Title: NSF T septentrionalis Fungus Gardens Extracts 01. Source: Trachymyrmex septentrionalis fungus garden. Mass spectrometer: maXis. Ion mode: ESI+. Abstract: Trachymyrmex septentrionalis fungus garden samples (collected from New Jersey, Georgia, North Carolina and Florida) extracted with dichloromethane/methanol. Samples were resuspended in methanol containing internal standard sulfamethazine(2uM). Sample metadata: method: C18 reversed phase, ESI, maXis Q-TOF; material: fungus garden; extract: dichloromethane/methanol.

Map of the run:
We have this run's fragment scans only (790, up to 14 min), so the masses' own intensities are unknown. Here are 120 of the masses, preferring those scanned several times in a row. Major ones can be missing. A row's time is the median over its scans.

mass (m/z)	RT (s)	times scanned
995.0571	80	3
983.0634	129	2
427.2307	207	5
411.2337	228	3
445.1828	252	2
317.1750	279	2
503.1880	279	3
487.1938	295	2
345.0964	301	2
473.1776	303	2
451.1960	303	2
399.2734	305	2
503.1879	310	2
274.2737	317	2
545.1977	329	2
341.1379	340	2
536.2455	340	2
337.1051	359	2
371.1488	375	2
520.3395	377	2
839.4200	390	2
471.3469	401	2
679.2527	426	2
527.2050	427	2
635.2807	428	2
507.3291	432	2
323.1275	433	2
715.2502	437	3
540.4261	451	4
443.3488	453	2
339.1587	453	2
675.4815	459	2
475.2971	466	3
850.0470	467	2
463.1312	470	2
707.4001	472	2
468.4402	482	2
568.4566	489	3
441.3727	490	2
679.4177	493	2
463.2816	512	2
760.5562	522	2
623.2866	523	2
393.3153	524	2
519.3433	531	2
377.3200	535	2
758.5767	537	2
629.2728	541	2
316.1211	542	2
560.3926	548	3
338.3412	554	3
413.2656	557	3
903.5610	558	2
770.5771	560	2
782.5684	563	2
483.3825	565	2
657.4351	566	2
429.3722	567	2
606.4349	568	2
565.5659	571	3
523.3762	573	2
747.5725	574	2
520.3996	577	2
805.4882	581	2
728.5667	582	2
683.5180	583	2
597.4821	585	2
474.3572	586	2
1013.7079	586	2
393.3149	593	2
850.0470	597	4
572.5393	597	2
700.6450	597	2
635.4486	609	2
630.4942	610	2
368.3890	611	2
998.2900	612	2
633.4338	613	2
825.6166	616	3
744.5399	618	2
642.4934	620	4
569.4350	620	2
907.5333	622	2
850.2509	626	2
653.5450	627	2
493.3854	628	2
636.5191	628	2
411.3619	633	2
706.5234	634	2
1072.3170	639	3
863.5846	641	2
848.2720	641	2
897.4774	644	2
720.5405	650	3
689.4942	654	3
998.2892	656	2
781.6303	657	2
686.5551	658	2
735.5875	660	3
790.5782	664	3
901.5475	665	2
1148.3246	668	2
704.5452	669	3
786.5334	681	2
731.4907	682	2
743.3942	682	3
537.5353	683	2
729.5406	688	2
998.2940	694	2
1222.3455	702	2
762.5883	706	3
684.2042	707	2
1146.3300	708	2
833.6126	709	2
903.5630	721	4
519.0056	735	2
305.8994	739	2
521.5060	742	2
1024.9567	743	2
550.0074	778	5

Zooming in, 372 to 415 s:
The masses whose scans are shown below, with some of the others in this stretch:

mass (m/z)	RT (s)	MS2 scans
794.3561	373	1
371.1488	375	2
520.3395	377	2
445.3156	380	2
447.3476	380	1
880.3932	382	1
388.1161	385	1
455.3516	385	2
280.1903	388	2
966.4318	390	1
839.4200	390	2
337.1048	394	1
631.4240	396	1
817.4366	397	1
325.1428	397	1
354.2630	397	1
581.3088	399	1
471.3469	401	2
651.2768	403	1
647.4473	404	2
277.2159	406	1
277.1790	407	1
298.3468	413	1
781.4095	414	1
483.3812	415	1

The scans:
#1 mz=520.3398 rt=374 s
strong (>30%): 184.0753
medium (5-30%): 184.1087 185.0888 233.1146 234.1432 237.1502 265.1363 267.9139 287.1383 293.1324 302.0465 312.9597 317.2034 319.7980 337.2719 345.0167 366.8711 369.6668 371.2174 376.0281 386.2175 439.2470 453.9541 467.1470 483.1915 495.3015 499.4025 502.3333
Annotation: Tentatively the lipid LPC 18:2 (C26H50NO7P, [M+H]+).

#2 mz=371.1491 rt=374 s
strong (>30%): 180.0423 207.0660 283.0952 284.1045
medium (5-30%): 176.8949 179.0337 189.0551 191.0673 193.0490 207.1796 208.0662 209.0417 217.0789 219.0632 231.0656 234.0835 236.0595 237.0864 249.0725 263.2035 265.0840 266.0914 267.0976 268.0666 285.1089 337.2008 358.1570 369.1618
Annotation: Ion formula probably C21H23O6+.

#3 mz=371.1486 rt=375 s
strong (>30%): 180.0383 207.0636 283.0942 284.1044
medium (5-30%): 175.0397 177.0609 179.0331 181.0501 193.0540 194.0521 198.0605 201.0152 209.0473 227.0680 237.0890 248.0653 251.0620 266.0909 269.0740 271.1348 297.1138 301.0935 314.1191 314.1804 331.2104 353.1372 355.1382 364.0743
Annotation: Neutral losses: H2O to 353.1372. Ion formula probably C21H23O6+. A better scan would help confirm this.

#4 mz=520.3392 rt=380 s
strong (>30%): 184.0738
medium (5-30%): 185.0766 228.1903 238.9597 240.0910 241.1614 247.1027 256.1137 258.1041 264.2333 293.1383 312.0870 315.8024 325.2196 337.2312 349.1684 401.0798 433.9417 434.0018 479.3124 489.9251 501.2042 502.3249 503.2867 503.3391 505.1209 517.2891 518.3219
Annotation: Tentatively the lipid LPC 18:2 (C26H50NO7P, [M+H]+).

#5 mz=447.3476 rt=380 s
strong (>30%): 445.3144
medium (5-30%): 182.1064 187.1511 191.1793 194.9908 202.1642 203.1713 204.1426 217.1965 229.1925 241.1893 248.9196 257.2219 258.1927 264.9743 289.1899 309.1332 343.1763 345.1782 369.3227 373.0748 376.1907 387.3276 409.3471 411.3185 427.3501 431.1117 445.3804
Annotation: Neutral losses: C2H4O2 to 387.3276. Ion formula probably C28H47O4+. A better scan would help confirm this. Much of the strong signal is not assigned to this ion.

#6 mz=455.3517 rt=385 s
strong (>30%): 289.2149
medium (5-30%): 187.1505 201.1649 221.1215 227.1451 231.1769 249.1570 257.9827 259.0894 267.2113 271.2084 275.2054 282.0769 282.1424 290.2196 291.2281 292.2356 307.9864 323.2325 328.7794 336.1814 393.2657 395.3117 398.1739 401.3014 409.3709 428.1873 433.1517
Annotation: Ion formula C30H47O3+; adduct and structure open. Much of the strong signal is not assigned to this ion.

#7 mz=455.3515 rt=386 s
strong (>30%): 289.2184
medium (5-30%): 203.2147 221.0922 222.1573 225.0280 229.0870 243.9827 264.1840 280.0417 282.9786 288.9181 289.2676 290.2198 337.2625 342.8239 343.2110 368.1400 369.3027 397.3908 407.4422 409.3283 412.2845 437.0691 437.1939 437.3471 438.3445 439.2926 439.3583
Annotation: Ion formula probably C30H47O3+. Much of the strong signal is not assigned to this ion.

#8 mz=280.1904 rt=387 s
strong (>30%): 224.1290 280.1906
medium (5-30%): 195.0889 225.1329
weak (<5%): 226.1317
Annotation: Neutral losses: C4H8 to 224.1290. Ion formula probably C16H26NO3+. A better scan would help confirm this.

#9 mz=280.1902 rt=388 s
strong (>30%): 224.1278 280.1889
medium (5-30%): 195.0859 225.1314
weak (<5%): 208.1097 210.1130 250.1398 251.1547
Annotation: Neutral losses: C4H8 to 224.1278. Ion C16H26NO3+, likely [M+H]+ of C16H25NO3; structure open. A better scan would help confirm this.

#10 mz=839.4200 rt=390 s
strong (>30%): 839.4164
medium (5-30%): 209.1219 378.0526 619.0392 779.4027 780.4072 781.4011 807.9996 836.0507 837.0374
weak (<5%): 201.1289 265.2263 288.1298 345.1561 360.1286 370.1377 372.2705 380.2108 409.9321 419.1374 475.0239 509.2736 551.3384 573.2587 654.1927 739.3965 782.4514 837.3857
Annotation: Ion formula probably C44H64NaO14+. A better scan would help confirm this.

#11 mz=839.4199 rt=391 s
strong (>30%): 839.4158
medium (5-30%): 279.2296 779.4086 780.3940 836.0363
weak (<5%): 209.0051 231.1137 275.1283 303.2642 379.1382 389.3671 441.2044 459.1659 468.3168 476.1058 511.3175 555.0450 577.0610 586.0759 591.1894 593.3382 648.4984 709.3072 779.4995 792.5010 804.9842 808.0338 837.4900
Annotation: Ion formula probably C44H64NaO14+. A better scan would help confirm this.

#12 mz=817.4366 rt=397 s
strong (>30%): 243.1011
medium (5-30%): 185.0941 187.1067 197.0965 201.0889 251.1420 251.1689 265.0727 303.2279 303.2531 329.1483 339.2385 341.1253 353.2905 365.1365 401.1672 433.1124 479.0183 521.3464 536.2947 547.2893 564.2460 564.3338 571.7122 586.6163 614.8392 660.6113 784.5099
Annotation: Ion formula probably C44H65O14+. Another ion of the same compound would help confirm this.

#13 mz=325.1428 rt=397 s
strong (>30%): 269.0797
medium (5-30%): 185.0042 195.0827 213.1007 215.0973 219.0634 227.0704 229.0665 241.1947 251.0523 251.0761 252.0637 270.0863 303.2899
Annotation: Neutral losses: C4H8 to 269.0797. Ion formula probably C20H21O4+.

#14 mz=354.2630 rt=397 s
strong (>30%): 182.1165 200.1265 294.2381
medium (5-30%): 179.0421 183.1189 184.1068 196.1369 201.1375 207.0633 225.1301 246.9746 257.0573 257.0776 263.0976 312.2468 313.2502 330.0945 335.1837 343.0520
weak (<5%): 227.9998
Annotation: Ion formula probably C20H36NO4+. A better scan would help confirm this.

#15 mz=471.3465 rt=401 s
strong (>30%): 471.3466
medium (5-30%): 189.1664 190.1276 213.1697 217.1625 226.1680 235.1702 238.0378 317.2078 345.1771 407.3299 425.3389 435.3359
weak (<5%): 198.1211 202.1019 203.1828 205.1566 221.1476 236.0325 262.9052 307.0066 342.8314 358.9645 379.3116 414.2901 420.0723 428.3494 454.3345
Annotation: Neutral losses: CH2O2 + H2O to 407.3299. Ion formula C30H47O4+; adduct and structure open.

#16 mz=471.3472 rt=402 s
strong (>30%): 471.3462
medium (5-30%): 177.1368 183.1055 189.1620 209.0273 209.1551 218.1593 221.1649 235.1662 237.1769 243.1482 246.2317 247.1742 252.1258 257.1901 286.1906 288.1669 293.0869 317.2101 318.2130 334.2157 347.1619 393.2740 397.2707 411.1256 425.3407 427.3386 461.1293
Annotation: Neutral losses: CH2O2 to 425.3407. Ion formula C30H47O4+; adduct and structure open.

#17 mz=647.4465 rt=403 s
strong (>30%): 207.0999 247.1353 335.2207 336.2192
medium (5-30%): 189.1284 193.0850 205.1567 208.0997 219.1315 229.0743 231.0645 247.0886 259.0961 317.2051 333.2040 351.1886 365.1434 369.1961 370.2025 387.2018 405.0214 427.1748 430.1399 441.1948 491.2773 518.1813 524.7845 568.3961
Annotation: Ion formula probably C36H64NaO8+. A better scan would help confirm this. Much of the strong signal is not assigned to this ion.

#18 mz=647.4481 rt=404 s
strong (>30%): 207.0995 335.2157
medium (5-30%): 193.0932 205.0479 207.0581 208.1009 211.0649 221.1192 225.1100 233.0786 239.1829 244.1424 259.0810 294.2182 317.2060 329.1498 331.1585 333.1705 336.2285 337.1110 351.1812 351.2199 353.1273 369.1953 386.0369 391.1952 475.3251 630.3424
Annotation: Ion formula C36H64NaO8+; adduct and structure open. A better scan would help confirm this.

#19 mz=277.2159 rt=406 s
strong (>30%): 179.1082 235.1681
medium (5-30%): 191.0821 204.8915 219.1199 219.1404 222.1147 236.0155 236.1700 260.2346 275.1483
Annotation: Neutral losses: C3H6 to 235.1681. Ion C18H29O2+, likely [M+H]+ of C18H28O2; structure open.

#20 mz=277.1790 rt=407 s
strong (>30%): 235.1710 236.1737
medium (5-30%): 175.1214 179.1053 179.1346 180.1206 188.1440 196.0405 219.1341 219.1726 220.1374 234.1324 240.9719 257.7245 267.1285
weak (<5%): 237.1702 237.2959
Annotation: Ion formula probably C17H25O3+. A better scan would help confirm this.

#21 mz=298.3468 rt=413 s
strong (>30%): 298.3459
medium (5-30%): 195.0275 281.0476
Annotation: Ion formula probably C20H44N+. A better scan would help confirm this.

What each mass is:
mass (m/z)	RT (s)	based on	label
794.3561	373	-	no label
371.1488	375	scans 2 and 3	tentatively C21H23O6+
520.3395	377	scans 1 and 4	tentatively LPC 18:2, C26H50NO7P [M+H]+
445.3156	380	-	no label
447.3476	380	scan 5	tentatively C28H47O4+ (the spectrum may be mixed)
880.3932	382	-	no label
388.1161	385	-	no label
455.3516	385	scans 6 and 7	probably C30H47O3+ (the spectrum may be mixed)
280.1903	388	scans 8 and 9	probably C16H25NO3 [M+H]+
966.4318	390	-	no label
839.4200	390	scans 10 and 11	tentatively C44H64NaO14+
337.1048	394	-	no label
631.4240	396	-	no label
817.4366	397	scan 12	tentatively C44H65O14+
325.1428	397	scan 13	tentatively C20H21O4+
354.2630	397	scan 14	tentatively C20H36NO4+
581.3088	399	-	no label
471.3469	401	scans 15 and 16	probably C30H47O4+
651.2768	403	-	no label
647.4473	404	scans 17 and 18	tentatively C36H64NaO8+ (the spectrum may be mixed)
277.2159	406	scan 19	probably C18H28O2 [M+H]+
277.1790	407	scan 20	tentatively C17H25O3+
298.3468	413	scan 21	tentatively C20H44N+
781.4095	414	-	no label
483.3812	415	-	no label